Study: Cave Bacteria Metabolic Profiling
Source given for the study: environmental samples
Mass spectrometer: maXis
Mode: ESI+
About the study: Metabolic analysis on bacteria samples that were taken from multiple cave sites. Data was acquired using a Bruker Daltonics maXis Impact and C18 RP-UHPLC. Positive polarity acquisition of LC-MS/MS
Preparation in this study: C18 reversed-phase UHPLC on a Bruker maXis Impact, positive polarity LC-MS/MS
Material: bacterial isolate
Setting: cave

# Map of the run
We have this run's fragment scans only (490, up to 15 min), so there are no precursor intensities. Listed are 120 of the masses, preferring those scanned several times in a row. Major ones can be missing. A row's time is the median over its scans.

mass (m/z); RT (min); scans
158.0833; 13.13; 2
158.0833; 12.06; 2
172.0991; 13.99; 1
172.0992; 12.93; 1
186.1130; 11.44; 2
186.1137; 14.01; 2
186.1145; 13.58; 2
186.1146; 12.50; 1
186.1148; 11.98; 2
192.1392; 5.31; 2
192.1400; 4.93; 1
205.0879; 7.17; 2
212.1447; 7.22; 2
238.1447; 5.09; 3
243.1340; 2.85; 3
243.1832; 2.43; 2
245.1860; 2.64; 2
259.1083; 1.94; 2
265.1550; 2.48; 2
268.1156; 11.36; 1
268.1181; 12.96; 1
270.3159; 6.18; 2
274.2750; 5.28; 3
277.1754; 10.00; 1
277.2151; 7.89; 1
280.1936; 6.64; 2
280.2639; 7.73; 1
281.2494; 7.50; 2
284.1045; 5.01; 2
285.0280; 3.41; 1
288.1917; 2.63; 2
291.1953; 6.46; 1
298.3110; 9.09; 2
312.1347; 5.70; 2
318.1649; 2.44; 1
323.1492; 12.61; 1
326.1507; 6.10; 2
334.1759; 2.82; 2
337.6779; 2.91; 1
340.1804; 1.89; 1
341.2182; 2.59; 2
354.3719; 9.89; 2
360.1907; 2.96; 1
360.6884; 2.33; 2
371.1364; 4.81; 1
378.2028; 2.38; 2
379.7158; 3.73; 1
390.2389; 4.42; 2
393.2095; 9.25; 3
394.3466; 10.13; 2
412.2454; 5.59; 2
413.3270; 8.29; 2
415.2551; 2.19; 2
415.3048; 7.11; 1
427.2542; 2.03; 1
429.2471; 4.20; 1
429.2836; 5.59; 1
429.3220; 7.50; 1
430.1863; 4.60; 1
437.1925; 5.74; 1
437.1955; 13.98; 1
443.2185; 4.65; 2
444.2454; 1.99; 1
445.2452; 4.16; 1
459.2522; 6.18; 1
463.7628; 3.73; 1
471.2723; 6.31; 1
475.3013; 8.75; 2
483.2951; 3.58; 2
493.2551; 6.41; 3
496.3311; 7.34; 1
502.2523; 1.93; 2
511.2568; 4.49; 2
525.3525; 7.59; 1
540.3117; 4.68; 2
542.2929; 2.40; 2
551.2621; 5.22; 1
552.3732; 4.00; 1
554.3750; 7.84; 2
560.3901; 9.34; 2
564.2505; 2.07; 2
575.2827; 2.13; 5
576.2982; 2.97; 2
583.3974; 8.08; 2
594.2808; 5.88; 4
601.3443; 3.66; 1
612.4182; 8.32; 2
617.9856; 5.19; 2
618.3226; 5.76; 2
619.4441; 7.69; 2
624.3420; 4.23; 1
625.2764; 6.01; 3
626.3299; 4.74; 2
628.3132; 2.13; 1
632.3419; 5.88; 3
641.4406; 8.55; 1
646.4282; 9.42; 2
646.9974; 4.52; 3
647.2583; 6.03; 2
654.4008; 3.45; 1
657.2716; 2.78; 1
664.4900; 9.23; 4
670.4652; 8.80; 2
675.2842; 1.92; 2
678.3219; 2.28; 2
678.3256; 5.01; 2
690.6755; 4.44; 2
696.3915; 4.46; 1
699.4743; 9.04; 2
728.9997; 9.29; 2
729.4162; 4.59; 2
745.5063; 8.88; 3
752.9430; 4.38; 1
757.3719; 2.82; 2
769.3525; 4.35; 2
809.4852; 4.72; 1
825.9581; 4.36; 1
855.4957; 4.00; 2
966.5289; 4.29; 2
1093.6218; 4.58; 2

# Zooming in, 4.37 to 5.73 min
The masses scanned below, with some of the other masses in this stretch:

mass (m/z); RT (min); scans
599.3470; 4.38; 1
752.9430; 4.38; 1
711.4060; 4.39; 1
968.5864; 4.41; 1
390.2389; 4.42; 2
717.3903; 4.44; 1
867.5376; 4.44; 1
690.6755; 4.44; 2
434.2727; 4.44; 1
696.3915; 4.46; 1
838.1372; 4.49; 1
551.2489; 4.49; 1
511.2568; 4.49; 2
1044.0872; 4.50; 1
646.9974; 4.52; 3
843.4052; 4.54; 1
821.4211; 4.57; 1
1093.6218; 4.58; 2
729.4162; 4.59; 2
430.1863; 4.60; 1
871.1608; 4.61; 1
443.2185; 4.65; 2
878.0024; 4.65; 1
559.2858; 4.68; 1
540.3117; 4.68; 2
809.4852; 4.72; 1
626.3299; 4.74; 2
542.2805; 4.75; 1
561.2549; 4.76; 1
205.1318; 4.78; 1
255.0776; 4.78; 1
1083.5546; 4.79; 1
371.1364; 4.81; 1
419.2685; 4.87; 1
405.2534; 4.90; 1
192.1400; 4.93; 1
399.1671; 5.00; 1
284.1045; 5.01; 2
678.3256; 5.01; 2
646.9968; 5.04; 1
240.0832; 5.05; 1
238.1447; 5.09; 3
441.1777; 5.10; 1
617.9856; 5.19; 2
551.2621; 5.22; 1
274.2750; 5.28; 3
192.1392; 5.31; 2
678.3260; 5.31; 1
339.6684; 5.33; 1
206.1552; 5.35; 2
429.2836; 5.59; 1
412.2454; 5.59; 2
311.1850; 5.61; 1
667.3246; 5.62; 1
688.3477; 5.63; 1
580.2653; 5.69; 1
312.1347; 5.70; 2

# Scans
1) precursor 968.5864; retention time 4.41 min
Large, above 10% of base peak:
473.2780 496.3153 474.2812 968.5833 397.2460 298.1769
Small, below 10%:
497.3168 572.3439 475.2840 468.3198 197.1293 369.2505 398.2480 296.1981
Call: Tentatively CC(C)CC(NC(=O)C(Cc1ccccc1)NC(=O)C1CCCN1C(=O)C1CCCN1C(=O)C(NC(=O)C(NC(=O)C(NC(=O)C1CCCN1C(=O)C(N)C(C)O)C(C)C)C(C)C)C(C)C)C(=O)O or a related isomer (C49H77N9O11, [M+H]+). Estimated probability 0.51. Class: Polypeptides.
Possible structures for C49H77N9O11 [M+H]+ (probability): CC(C)CC(NC(=O)C(Cc1ccccc1)NC(=O)C1CCCN1C(=O)C1CCCN1C(=O)C(NC(=O)C(NC(=O)C(NC(=O)C1CCCN1C(=O)C(N)C(C)O)C(C)C)C(C)C)C(C)C)C(=O)O: 38% | none of these: 62%
Peaks: m/z 197.1293 C10H17N2O2+ | m/z 968.5833 C49H78N9O11+ precursor

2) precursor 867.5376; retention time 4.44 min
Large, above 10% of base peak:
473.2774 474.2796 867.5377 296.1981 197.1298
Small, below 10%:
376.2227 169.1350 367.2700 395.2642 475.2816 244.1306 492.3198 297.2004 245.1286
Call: C45H71N8O9+; most likely C45H70N8O9 as [M+H]+. No structure assigned. A better scan would help confirm this. Estimated probability 0.74.
Peaks: m/z 169.1350 C9H17N2O+ | m/z 197.1298 C10H17N2O2+ | m/z 867.5377 C45H71N8O9+ precursor

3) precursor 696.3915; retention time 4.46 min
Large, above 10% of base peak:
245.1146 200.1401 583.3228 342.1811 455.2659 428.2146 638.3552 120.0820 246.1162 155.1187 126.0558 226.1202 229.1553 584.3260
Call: Formula: undetermined. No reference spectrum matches.

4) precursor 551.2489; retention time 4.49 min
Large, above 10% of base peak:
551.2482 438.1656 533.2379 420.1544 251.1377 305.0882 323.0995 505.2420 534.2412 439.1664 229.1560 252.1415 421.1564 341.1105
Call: C27H36N4NaO7+; most likely C27H36N4O7 as [M+Na]+. No structure assigned. A better scan would help confirm this. Estimated probability 0.80.
Peaks: m/z 505.2420 C26H34N4NaO5+ loss of CH2O2 | m/z 533.2379 C27H34N4NaO6+ loss of H2O | m/z 551.2482 C27H36N4NaO7+ precursor

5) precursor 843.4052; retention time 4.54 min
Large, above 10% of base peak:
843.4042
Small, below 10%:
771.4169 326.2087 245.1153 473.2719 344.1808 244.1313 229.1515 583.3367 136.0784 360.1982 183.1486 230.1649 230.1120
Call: Tentative composition C41H56N8NaO10+. Another ion of the same compound would help confirm this. Estimated probability 0.71.

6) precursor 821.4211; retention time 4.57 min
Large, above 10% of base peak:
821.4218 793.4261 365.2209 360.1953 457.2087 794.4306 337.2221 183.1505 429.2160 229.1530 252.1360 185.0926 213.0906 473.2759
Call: C41H57N8O10+; most likely C41H56N8O10 as [M+H]+. No structure assigned. Estimated probability 0.76.
Peaks: m/z 183.1505 C10H19N2O+ | m/z 185.0926 C8H13N2O3+ | m/z 793.4261 C40H57N8O9+ loss of CO | m/z 821.4218 C41H57N8O10+ precursor

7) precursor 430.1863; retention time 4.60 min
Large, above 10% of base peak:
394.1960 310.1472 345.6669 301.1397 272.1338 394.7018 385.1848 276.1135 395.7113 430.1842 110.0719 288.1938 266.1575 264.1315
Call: Formula: undetermined. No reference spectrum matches.

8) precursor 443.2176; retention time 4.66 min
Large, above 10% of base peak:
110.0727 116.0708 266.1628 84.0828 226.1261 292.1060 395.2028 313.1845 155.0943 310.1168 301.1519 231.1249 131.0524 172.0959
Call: Fragments with one fitting formula: 116.0708 C5H10NO2+. Formula: undetermined. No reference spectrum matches.

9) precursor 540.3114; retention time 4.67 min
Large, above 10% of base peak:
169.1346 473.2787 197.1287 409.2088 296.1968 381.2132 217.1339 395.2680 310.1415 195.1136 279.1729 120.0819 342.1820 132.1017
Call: Formula: undetermined. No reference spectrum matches.

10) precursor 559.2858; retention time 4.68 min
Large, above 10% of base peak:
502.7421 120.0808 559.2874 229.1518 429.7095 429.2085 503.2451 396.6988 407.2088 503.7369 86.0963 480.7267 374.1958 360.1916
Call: Fragments with one fitting formula: 86.0963 C5H12N+. Possible markers: 86.0963 (leucine or isoleucine immonium). Formula: undetermined. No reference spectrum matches.

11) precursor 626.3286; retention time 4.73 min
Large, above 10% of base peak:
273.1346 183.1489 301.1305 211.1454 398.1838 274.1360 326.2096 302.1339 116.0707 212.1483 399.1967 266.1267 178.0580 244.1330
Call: C31H44N7O7+; most likely C31H43N7O7 as [M+H]+. No structure assigned. Estimated probability 0.81.
Peaks: m/z 116.0707 C5H10NO2+ | m/z 183.1489 C10H19N2O+ | m/z 211.1454 C11H19N2O2+ | m/z 398.1838 C20H24N5O4+

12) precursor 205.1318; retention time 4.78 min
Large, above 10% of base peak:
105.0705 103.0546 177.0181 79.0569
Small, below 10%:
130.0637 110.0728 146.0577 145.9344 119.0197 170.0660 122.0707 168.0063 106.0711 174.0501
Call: Formula candidates: C12H17N2O+ 0.21. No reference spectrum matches.

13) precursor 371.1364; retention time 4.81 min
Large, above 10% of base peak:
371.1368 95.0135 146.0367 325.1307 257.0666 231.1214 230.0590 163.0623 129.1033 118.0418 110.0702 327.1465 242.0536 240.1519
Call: Mass differences fit CO2 to 327.1465, CH2O2 to 325.1307. Formula candidates: C18H19N4O5+ 0.16. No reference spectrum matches.

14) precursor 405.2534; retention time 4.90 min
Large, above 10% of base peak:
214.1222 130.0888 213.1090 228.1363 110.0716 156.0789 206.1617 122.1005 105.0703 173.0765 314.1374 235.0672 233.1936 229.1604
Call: Ion formula C24H34N2NaO2+; adduct and structure open. Another ion of the same compound would help confirm this. Some main peaks are unassigned, so the spectrum may be mixed.

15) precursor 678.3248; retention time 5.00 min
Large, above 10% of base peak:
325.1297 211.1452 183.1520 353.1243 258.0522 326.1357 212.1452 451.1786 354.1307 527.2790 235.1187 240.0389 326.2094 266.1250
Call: Formula: undetermined. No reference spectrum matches.

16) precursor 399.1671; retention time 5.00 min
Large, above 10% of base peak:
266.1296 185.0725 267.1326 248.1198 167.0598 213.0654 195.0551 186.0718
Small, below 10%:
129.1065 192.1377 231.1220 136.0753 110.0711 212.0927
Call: C20H23N4O5+; most likely C20H22N4O5 as [M+H]+. No structure assigned. A better scan would help confirm this. Estimated probability 0.91.
Possible structures for C20H22N4O5 [M+H]+ (probability): CC(C)C(NC(=O)c1cc2c(cn1)[nH]c1ccccc12)C(=O)NC(CO)C(=O)O (in silico): 18% | none of these: 82%
Peaks: m/z 110.0711 C5H8N3+ | m/z 136.0753 C8H10NO+ | m/z 167.0598 C11H7N2+ | m/z 185.0725 C11H9N2O+ | m/z 192.1377 C12H18NO+ | m/z 195.0551 C12H7N2O+ | m/z 212.0927 C10H14NO4+ | m/z 213.0654 C12H9N2O2+ | m/z 248.1198 C16H14N3+ | m/z 266.1296 C16H16N3O+

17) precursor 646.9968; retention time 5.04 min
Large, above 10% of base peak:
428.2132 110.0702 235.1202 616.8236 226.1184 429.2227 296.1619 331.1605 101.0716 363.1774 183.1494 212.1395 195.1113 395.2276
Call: Fragments with one fitting formula: 101.0716 C4H9N2O+. Formula: undetermined. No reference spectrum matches.

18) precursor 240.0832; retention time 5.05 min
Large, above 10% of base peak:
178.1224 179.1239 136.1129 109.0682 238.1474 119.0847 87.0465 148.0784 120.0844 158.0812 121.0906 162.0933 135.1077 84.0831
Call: Fragments with one fitting formula: 136.1129 C9H14N+. Formula: undetermined. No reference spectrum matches.

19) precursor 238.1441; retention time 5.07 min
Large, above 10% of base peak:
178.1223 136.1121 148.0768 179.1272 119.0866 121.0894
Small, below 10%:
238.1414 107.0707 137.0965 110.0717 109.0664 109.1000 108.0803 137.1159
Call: C13H20NO3+; most likely C13H19NO3 as [M+H]+. No structure assigned. Estimated probability 0.81.
Peaks: m/z 107.0707 C4H11O3+ | m/z 108.0803 C7H10N+ | m/z 109.0664 C7H9O+ | m/z 109.1000 C8H13+ | m/z 119.0866 C9H11+ | m/z 136.1121 C9H14N+ | m/z 137.0965 C9H13O+ | m/z 148.0768 C9H10NO+ loss of C4H10O2 | m/z 178.1223 C11H16NO+ loss of C2H4O2 | m/z 238.1414 C13H20NO3+ precursor

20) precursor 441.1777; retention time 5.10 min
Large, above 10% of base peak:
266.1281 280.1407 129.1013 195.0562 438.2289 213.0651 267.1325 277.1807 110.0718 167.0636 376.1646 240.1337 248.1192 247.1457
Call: C22H25N4O6+; most likely C22H24N4O6 as [M+H]+. No structure assigned. Estimated probability 0.90. Class: Carboxylic acids and derivatives. A better scan would help confirm this.
Peaks: m/z 110.0718 C5H8N3+ | m/z 129.1013 C6H13N2O+ | m/z 195.0562 C12H7N2O+ | m/z 213.0651 C12H9N2O2+ | m/z 240.1337 C11H18N3O3+ | m/z 248.1192 C16H14N3+ | m/z 266.1281 C16H16N3O+

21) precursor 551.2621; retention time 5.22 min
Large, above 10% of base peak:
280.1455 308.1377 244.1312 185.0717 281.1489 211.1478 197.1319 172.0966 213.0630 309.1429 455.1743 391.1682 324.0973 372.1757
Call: C28H35N6O6+; most likely C28H34N6O6 as [M+H]+. No structure assigned. Estimated probability 0.86. Class: Carboxylic acids and derivatives. A better scan would help confirm this.
Peaks: m/z 172.0966 C8H14NO3+ | m/z 185.0717 C11H9N2O+ | m/z 197.1319 C15H17+ | m/z 211.1478 C16H19+ | m/z 213.0630 C7H9N4O4+ | m/z 280.1455 C17H18N3O+ | m/z 455.1743 C26H23N4O4+

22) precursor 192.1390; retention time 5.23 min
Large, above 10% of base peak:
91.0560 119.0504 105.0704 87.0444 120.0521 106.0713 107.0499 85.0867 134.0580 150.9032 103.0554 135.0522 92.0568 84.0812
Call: C12H18NO+; most likely C12H17NO as [M+H]+. No structure assigned. Estimated probability 0.82.
Peaks: m/z 84.0812 C5H10N+ | m/z 91.0560 C7H7+ | m/z 103.0554 C8H7+ loss of C4H11NO | m/z 105.0704 C8H9+ loss of C4H9NO | m/z 107.0499 C7H7O+ loss of C5H11N | m/z 119.0504 C8H7O+ loss of C4H11N

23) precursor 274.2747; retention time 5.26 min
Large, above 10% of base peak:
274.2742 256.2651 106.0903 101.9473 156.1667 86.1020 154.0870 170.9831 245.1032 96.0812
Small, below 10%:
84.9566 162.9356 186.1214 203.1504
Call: Tentative composition C16H36NO2+.

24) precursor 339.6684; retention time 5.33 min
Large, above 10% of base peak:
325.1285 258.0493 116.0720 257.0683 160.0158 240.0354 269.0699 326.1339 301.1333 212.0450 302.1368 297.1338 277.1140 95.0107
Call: Fragments with one fitting formula: 116.0720 C5H10NO2+. Formula: undetermined. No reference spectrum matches.

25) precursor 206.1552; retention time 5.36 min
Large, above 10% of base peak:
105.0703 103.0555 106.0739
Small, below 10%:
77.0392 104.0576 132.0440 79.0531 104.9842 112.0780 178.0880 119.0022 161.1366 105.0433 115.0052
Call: Ion formula C13H20NO+; adduct and structure open. A better scan would help confirm this. Estimated probability 0.98.
Peaks: m/z 77.0392 C6H5+ | m/z 103.0555 C8H7+ | m/z 105.0703 C8H9+

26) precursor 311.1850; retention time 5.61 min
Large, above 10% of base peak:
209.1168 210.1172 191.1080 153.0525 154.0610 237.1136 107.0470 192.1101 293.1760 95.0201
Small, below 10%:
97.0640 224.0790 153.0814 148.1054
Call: Tentative composition C17H27O5+. Estimated probability 0.69.
Possible structures for C17H26O5 [M+H]+ (probability): Portentol, CC1OC2(C(C)C(O)C1C)C(C)C1OC(=O)C2(C)C(=O)C1C: 13% | COCCCOc1cc(CC(C(=O)O)C(C)C)ccc1OC: 6% | none of these: 81%
Peaks: m/z 97.0640 C6H9O+ | m/z 191.1080 C12H15O2+ | m/z 209.1168 C12H17O3+ | m/z 237.1136 C13H17O4+ loss of C4H10O | m/z 293.1760 C17H25O4+ loss of H2O

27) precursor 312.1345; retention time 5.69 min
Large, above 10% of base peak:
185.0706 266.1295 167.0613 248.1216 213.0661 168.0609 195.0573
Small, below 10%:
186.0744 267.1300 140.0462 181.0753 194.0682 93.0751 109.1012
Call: [M+H]+ of C17H17N3O3; best candidate, uncertain: CC(C)C(NC(=O)c1cc2c(cn1)[nH]c1ccccc12)C(=O)O. Estimated probability 0.54.
Possible structures for C17H17N3O3 [M+H]+ (probability): CC(C)C(NC(=O)c1cc2c(cn1)[nH]c1ccccc12)C(=O)O: 54% | CC(C)C(NC(=O)c1nccc2c1[nH]c1ccccc12)C(=O)O (in silico): 5% | none of these: 41%
Peaks: m/z 109.1012 C8H13+ | m/z 140.0462 C5H6N3O2+ | m/z 167.0613 C11H7N2+ | m/z 181.0753 C12H9N2+ | m/z 185.0706 C11H9N2O+ | m/z 195.0573 C12H7N2O+ | m/z 213.0661 C12H9N2O2+ loss of C5H9NO | m/z 266.1295 C16H16N3O+ loss of CH2O2

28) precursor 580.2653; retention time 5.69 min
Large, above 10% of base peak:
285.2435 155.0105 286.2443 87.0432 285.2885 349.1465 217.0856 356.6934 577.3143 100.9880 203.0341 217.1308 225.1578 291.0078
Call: C22H48NO12P2+; most likely C22H47NO12P2 as [M+H]+. No structure assigned. Estimated probability 0.84. Class: Glycerophospholipids. A better scan would help confirm this.
Possible structures for C22H47NO12P2 [M+H]+ (probability): CCCCCCCCCCCCCC(=O)OCC(O)COP(=O)(O)OCC(O)COP(=O)(O)OCCN (in silico): 11% | CCCCCCCCCCCCCC(=O)OC(CO)COP(=O)(O)OCC(O)COP(=O)(O)OCCN (in silico): 6% | none of these: 83%
Peaks: m/z 87.0432 C4H7O2+ | m/z 100.9880 C3HO4+ | m/z 155.0105 C3H8O5P+ | m/z 285.2435 C17H33O3+ | m/z 349.1465 C15H25O9+

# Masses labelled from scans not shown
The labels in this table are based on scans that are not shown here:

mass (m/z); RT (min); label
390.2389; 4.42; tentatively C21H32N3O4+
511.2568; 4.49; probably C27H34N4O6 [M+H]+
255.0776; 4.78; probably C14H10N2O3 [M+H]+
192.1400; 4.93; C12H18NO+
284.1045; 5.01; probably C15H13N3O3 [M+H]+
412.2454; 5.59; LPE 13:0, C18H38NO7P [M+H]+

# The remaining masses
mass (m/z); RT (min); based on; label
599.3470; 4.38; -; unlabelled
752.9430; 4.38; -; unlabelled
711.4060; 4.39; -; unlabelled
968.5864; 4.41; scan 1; tentatively CC(C)CC(NC(=O)C(Cc1ccccc1)NC(=O)C1CCCN1C(=O)C1CCCN1C(=O)C(NC(=O)C(NC(=O)C(NC(=O)C1CCCN1C(=O)C(N)C(C)O)C(C)C)C(C)C)C(C)C)C(=O)O or an isomer, C49H77N9O11 [M+H]+
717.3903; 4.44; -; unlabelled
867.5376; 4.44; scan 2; probably C45H70N8O9 [M+H]+
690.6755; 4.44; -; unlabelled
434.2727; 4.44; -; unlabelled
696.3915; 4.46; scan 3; unlabelled
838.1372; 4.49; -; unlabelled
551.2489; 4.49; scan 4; probably C27H36N4O7 [M+Na]+
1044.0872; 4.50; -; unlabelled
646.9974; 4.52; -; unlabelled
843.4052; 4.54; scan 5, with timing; probably [M+Na]+ of the molecule that gives 821.4211 (C41H56N8O10)
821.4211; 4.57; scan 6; probably C41H56N8O10 [M+H]+
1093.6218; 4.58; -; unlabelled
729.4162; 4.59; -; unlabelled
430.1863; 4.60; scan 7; unlabelled
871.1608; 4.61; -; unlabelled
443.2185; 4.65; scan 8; unlabelled
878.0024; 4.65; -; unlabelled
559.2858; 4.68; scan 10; unlabelled
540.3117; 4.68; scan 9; unlabelled
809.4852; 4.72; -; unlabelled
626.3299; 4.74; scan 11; probably C31H43N7O7 [M+H]+
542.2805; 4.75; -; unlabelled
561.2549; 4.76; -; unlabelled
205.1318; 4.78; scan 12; unlabelled
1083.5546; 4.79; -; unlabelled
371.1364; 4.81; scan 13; unlabelled
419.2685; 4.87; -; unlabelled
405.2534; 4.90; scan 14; probably C24H34N2NaO2+ (the spectrum may be mixed)
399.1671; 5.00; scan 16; probably C20H22N4O5 [M+H]+
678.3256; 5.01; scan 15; unlabelled
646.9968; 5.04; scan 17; unlabelled
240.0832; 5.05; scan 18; unlabelled
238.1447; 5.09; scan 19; probably C13H19NO3 [M+H]+
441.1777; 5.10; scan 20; probably C22H24N4O6 [M+H]+
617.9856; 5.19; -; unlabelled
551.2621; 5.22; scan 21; probably C28H34N6O6 [M+H]+
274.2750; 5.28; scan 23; tentatively C16H36NO2+
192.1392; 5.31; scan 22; probably C12H17NO [M+H]+
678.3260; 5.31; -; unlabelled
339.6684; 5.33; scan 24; unlabelled
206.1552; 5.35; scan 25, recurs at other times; probably C13H20NO+ (perhaps background, or a peak's tail)
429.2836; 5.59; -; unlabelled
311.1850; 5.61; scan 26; tentatively C17H27O5+
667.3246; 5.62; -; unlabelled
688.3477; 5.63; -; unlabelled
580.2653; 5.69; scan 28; probably C22H47NO12P2 [M+H]+
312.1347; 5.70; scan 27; tentatively CC(C)C(NC(=O)c1cc2c(cn1)[nH]c1ccccc12)C(=O)O, C17H17N3O3 [M+H]+

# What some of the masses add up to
- At 4.57 min, 2 masses probably come from one molecule, C41H56N8O10: 821.4211 [M+H]+ and 843.4052 [M+Na]+.